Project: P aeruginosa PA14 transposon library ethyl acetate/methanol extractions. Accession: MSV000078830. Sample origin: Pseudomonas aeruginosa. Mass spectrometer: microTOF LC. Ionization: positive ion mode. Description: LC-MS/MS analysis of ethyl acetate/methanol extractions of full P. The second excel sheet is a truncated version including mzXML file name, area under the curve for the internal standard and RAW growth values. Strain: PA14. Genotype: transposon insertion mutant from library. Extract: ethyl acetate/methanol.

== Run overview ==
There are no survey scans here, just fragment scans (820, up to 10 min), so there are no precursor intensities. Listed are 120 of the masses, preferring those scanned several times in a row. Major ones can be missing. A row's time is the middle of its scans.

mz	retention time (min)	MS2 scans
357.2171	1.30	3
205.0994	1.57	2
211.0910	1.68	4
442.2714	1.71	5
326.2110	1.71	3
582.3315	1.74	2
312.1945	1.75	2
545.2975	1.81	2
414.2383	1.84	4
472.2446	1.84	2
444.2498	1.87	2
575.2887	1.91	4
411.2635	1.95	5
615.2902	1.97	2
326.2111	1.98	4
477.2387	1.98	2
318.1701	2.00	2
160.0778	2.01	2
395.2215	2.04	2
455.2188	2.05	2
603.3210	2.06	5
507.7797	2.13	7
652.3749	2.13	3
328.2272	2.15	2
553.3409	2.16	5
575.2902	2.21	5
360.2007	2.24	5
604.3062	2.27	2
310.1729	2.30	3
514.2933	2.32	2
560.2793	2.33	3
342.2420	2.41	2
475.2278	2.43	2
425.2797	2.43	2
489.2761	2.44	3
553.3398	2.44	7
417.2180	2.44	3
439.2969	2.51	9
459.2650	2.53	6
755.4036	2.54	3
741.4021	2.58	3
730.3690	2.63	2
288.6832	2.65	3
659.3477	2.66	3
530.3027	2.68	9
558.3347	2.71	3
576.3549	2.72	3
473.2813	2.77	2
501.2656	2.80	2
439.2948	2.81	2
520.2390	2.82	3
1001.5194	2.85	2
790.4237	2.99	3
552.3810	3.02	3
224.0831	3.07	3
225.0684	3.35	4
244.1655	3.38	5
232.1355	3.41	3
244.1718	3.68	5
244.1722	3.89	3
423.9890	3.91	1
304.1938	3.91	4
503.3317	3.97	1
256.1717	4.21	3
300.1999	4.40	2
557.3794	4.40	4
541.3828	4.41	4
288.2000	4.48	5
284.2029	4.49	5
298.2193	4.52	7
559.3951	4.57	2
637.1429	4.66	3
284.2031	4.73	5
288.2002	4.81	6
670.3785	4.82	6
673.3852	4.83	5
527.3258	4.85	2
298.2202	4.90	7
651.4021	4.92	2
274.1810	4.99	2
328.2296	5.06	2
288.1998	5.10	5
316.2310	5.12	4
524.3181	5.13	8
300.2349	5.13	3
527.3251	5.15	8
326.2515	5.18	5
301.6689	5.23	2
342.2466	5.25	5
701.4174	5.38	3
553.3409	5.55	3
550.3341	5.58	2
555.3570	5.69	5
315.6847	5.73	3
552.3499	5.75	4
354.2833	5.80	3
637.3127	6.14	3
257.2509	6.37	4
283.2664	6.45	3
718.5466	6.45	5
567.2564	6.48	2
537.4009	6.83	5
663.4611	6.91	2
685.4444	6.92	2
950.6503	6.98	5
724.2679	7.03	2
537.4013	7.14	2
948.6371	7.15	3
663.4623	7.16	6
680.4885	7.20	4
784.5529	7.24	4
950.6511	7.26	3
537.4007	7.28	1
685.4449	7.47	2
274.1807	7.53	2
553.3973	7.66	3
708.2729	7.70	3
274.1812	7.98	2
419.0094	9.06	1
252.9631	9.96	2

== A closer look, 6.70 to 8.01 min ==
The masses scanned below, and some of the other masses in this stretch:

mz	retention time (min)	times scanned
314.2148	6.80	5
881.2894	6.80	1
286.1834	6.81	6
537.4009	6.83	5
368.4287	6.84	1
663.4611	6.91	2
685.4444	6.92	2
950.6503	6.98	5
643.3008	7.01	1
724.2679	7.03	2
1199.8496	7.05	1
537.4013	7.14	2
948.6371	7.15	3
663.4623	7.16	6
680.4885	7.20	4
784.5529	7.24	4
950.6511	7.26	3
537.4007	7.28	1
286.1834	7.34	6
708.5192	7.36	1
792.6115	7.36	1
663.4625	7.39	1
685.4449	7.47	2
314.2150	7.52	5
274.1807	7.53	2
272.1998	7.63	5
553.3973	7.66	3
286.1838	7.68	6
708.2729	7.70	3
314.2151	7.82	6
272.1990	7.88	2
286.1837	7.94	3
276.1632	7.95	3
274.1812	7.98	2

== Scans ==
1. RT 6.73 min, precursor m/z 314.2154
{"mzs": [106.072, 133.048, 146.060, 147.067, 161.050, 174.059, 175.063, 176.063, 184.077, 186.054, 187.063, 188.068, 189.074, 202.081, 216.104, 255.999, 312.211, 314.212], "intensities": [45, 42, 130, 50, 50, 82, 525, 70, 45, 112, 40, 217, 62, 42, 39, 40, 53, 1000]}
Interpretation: Reads as metal adduct ion. Estimated probability 0.77.

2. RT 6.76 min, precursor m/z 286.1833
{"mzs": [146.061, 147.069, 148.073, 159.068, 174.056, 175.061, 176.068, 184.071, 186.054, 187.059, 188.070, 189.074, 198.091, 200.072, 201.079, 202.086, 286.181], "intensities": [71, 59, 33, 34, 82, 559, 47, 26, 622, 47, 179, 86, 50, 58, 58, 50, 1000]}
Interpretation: Reads as calcium adduct ion (CaC15H29NNa+). Estimated probability 0.79.

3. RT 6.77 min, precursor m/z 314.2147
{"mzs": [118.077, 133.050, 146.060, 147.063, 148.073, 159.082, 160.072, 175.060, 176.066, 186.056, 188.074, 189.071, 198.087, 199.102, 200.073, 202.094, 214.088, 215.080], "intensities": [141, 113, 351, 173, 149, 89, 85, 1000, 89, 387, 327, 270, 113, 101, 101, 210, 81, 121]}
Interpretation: Best ion formula, uncertain: C20H28NO2+. This scan alone may not settle the call.

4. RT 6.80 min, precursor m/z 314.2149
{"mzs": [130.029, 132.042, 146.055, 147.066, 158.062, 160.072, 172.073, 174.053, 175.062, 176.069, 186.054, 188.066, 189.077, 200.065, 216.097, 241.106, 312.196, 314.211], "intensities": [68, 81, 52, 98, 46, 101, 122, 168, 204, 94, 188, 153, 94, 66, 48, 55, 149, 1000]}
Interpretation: Best ion formula, uncertain: C20H28NO2+. This scan alone may not settle the call.

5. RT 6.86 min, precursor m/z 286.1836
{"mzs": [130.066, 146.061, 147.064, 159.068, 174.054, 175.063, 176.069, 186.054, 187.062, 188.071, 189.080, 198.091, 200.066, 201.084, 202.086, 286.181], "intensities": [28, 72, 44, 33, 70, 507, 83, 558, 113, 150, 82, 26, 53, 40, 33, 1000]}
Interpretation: Reads as calcium adduct ion (CaC15H29NNa+). Estimated probability 0.79.

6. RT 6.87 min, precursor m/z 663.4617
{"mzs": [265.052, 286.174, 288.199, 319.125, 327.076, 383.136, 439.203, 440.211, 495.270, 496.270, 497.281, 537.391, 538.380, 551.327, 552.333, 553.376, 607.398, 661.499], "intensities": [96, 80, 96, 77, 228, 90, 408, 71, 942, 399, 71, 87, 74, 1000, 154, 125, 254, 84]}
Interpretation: [M+H]+ of C42H63O4P, probably Tris(2,4-di-tert-butylphenyl)phosphate, CC(C)(C)c1ccc(OP(=O)(Oc2ccc(C(C)(C)C)cc2C(C)(C)C)Oc2ccc(C(C)(C)C)cc2C(C)(C)C)c(C(C)(C)C)c1. Estimated probability 0.81. Class: Organic phosphoric acids and derivatives.
Fragment ions: 607.398 C38H56O4P+ (C4H8 lost); 553.376 C35H54O3P+; 551.327 C34H48O4P+; 497.281 C30H42O4P+; 495.270 C30H40O4P+; 439.203 C26H32O4P+; 327.076 C18H16O4P+
Possible structures for C42H63O4P [M+H]+ (probability): Tris(2,4-di-tert-butylphenyl)phosphate, CC(C)(C)c1ccc(OP(=O)(Oc2ccc(C(C)(C)C)cc2C(C)(C)C)Oc2ccc(C(C)(C)C)cc2C(C)(C)C)c(C(C)(C)C)c1 (0.81); none of these (0.19)

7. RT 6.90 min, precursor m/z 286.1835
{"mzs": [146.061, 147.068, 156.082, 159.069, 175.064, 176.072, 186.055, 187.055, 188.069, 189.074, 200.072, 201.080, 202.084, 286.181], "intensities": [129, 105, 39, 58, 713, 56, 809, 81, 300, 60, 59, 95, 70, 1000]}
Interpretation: Reads as calcium adduct ion (CaC15H29NNa+). Estimated probability 0.79.

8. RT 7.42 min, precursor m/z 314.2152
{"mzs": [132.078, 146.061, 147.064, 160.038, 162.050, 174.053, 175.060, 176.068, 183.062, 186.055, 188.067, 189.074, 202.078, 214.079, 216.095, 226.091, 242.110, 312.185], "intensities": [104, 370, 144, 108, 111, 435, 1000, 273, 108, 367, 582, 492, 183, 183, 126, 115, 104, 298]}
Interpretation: Best ion formula, uncertain: C20H28NO2+. This scan alone may not settle the call.

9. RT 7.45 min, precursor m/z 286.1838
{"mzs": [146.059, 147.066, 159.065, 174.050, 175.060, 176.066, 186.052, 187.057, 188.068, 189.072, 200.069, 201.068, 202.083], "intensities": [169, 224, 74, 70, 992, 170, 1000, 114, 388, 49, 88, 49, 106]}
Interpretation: Reads as calcium adduct ion (CaC15H29NNa+). Estimated probability 0.79.

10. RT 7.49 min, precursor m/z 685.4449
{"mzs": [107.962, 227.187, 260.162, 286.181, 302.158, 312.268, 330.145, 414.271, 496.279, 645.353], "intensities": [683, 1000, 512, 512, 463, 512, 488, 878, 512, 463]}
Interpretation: [M+Na]+ of C42H63O4P, probably Tris(2,4-di-tert-butylphenyl)phosphate, CC(C)(C)c1ccc(OP(=O)(Oc2ccc(C(C)(C)C)cc2C(C)(C)C)Oc2ccc(C(C)(C)C)cc2C(C)(C)C)c(C(C)(C)C)c1. Another ion of the same compound would help confirm this. Estimated probability 0.72.

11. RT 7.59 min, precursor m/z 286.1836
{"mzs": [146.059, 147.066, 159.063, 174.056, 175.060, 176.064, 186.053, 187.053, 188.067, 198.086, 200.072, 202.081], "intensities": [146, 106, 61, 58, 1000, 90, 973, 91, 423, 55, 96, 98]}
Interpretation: Likely formula C18H23NO2 ([M+H]+, ion C18H24NO2+).

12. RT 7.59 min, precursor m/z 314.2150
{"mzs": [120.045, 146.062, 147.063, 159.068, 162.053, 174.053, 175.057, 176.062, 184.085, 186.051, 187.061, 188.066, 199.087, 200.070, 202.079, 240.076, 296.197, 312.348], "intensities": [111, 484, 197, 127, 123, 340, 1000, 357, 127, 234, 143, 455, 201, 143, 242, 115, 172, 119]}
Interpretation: Best ion formula, uncertain: C20H28NO2+. This scan alone may not settle the call.

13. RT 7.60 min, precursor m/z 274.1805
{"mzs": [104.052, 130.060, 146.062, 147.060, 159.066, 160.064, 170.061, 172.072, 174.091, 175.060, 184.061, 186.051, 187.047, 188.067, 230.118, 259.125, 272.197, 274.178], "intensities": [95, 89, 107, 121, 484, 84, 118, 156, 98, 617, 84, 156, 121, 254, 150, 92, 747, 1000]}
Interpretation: Best ion formula, uncertain: C17H24NO2+. Some main peaks are unassigned, so the spectrum may be mixed.

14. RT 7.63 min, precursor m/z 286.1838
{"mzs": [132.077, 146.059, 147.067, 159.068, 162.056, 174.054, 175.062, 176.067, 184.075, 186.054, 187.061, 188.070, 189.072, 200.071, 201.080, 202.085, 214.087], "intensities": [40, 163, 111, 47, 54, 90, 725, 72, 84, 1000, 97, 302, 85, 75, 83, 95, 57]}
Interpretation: Reads as calcium adduct ion (CaC15H29NNa+). Estimated probability 0.79.

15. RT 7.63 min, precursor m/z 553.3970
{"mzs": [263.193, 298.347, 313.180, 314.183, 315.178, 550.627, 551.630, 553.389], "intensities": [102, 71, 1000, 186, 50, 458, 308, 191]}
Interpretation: Best ion formula, uncertain: C30H58NaO5S+. This scan alone may not settle the call.

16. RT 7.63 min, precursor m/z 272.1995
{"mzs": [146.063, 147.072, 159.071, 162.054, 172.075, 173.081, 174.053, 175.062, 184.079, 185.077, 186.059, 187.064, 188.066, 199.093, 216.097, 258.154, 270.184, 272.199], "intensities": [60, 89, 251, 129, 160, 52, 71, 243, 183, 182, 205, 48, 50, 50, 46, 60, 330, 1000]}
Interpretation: Best ion formula, uncertain: C18H26NO+. This scan alone may not settle the call.

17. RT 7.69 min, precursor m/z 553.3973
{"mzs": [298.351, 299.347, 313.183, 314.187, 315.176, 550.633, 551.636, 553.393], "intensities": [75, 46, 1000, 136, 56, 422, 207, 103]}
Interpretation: Best ion formula, uncertain: C30H58NaO5S+. This scan alone may not settle the call. Estimated probability 0.62.
Possible structures for C30H58O5S [M+Na]+ (probability): Didodecyl 3,3'-sulphinylbispropionate, CCCCCCCCCCCCOC(=O)CC[S+]([O-])CCC(=O)OCCCCCCCCCCCC (0.20); none of these (0.80)

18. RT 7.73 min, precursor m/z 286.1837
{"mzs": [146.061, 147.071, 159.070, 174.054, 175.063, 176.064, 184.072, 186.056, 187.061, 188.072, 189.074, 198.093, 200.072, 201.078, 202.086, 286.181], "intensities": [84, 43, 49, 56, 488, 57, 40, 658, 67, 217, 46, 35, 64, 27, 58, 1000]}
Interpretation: Reads as calcium adduct ion (CaC15H29NNa+). Estimated probability 0.79.

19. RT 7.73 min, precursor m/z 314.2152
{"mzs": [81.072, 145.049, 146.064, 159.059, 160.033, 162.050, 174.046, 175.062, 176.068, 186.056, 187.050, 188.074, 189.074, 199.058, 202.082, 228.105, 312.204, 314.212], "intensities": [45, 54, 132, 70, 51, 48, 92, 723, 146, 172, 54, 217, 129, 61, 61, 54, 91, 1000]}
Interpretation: Likely formula C20H27NO2 ([M+H]+, ion C20H28NO2+). Estimated probability 0.91. Class: Quinolines and derivatives. This scan alone may not settle the call.
Fragment ions: 314.212 C20H28NO2+ precursor; 186.056 C11H8NO2+
Possible structures for C20H27NO2 [M+H]+ (probability): 1-hydroxy-2-[(Z)-undec-4-enyl]quinolin-4-one, CCCCCCC=CCCCc1cc(=O)c2ccccc2n1O (0.20); CCCCCCC=CCCCc1[nH]c2ccccc2c(=O)c1O (in silico) (0.03); none of these (0.77)

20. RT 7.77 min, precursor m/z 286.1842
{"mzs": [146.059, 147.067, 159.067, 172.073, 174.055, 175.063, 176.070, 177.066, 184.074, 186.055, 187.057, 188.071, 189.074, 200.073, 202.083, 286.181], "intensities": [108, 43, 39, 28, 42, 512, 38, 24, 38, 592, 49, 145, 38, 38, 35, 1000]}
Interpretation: Reads as calcium adduct ion (CaC15H29NNa+). Estimated probability 0.79.

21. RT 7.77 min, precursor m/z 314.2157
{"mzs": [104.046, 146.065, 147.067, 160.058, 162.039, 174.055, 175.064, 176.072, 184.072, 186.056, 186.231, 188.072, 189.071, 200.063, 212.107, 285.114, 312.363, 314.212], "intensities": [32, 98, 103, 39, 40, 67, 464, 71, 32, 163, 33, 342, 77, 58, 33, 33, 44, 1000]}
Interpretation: Best ion formula, uncertain: C20H28NO2+. This scan alone may not settle the call. Estimated probability 0.66.
Fragment ions: 314.212 C20H28NO2+ precursor; 212.107 C14H14NO+; 188.072 C11H10NO2+; 186.056 C11H8NO2+; 176.072 C10H10NO2+; 174.055 C10H8NO2+
Possible structures for C20H27NO2 [M+H]+ (probability): 1-hydroxy-2-[(Z)-undec-4-enyl]quinolin-4-one, CCCCCCC=CCCCc1cc(=O)c2ccccc2n1O (0.09); 1-methoxy-3-methyl-2-[(E)-non-2-enyl]quinolin-4-one, CCCCCCC=CCc1c(C)c(=O)c2ccccc2n1OC (0.04); none of these (0.87)

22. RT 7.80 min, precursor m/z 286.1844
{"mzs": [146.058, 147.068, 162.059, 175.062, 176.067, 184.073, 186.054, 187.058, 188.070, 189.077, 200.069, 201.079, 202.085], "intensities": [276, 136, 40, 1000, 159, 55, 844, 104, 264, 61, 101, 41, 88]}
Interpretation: Reads as calcium adduct ion (CaC15H29NNa+). Estimated probability 0.79.

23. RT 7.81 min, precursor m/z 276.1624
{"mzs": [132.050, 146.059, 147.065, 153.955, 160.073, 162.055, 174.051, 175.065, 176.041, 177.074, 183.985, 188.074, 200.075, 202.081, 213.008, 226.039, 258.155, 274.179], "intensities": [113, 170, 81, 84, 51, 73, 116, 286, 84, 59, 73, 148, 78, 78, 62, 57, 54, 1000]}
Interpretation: Best ion formula, uncertain: C16H22NO3+. This scan alone may not settle the call. Some main peaks are unassigned, so the spectrum may be mixed.

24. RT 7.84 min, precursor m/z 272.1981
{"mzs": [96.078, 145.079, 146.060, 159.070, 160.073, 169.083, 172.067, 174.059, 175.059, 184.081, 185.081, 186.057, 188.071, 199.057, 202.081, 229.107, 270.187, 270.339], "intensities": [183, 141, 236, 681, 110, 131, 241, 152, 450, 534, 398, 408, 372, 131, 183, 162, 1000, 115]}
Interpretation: Reads as magnesium adduct ion (MgC13H27N3Na+). This scan alone may not settle the call. Estimated probability 0.54.

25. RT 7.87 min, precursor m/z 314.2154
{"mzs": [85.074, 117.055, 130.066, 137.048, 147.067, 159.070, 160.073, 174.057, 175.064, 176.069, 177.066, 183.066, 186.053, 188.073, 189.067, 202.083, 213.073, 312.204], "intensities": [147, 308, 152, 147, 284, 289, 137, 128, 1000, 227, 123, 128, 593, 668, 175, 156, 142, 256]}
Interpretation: Best ion formula, uncertain: C20H28NO2+. This scan alone may not settle the call.

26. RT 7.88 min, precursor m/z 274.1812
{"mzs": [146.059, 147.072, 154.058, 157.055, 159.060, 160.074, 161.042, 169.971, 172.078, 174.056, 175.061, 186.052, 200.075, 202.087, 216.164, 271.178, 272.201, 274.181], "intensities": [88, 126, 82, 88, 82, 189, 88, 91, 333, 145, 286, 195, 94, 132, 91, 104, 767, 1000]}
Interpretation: Best ion formula, uncertain: C17H24NO2+. This scan alone may not settle the call.

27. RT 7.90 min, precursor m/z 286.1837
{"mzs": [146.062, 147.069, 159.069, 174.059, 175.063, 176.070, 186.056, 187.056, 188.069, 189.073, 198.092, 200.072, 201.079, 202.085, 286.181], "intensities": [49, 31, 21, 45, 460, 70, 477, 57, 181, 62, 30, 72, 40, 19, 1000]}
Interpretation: Reads as calcium adduct ion (CaC15H29NNa+). Estimated probability 0.79.

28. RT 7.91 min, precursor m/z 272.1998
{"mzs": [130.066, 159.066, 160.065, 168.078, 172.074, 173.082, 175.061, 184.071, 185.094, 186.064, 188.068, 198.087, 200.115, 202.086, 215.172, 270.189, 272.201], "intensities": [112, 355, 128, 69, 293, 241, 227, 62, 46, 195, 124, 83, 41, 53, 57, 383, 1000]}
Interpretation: Likely formula C18H25NO ([M+H]+, ion C18H26NO+).

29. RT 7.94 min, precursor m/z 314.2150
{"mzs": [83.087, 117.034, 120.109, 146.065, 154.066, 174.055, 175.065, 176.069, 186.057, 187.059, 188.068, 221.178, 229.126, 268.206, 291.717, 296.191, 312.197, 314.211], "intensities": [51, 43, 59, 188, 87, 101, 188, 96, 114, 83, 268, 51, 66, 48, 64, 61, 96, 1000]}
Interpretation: Likely formula C20H27NO2 ([M+H]+, ion C20H28NO2+). Estimated probability 0.83. Class: Quinolines and derivatives. This scan alone may not settle the call.
Fragment ions: 314.211 C20H28NO2+ precursor; 268.206 C19H26N+ (CH2O2 lost); 188.068 C11H10NO2+; 186.057 C11H8NO2+; 176.069 C10H10NO2+; 174.055 C10H8NO2+; 154.066 C11H8N+; 117.034 C8H5O+; 83.087 C6H11+
Possible structures for C20H27NO2 [M+H]+ (probability): 1-hydroxy-2-[(Z)-undec-4-enyl]quinolin-4-one, CCCCCCC=CCCCc1cc(=O)c2ccccc2n1O (0.18); CCCCCCC=CCCCc1[nH]c2ccccc2c(=O)c1O (in silico) (0.03); none of these (0.79)

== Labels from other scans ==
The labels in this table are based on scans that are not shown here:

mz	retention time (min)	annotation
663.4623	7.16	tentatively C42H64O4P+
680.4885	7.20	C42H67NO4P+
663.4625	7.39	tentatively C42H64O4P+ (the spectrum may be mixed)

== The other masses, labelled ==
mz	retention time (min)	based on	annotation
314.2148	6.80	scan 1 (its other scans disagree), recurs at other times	probably a metal adduct ion (perhaps background, or a peak's tail)
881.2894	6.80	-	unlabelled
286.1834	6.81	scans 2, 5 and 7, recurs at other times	probably a calcium adduct ion (perhaps background, or a peak's tail)
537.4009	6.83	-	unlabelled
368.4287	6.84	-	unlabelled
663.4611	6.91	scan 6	likely Tris(2,4-di-tert-butylphenyl)phosphate, C42H63O4P [M+H]+, usually a lab contaminant
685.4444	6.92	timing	probably [M+Na]+ of the molecule that gives 663.4611 (likely Tris(2,4-di-tert-butylphenyl)phosphate), usually a lab contaminant
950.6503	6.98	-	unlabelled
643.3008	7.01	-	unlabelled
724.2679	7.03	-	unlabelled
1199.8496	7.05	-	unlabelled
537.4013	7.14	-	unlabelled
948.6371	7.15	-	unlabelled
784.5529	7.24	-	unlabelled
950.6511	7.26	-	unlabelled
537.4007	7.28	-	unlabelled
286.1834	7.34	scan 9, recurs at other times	probably a calcium adduct ion (perhaps background, or a peak's tail)
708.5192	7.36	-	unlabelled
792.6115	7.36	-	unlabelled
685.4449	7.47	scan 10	likely Tris(2,4-di-tert-butylphenyl)phosphate, C42H63O4P [M+Na]+, usually a lab contaminant
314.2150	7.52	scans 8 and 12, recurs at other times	tentatively C20H28NO2+ (perhaps background, or a peak's tail)
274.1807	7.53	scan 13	tentatively C17H24NO2+ (the spectrum may be mixed)
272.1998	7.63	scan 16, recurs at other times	tentatively C18H26NO+ (perhaps background, or a peak's tail)
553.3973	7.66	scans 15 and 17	tentatively C30H58NaO5S+
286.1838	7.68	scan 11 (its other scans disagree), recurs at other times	probably C18H23NO2 [M+H]+ (perhaps background, or a peak's tail)
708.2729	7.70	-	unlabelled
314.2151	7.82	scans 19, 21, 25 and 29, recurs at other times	probably C20H27NO2 [M+H]+ (perhaps background, or a peak's tail)
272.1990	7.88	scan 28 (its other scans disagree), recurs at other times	probably C18H25NO [M+H]+ (perhaps background, or a peak's tail)
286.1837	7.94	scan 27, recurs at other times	probably a calcium adduct ion (perhaps background, or a peak's tail)
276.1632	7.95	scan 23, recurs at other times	tentatively C16H22NO3+ (the spectrum may be mixed) (perhaps background, or a peak's tail)
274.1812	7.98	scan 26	tentatively C17H24NO2+

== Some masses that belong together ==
- At 6.91 min, 2 masses probably come from one molecule, likely Tris(2,4-di-tert-butylphenyl)phosphate (C42H63O4P), usually a lab contaminant: 663.4611 [M+H]+ and 685.4444 [M+Na]+.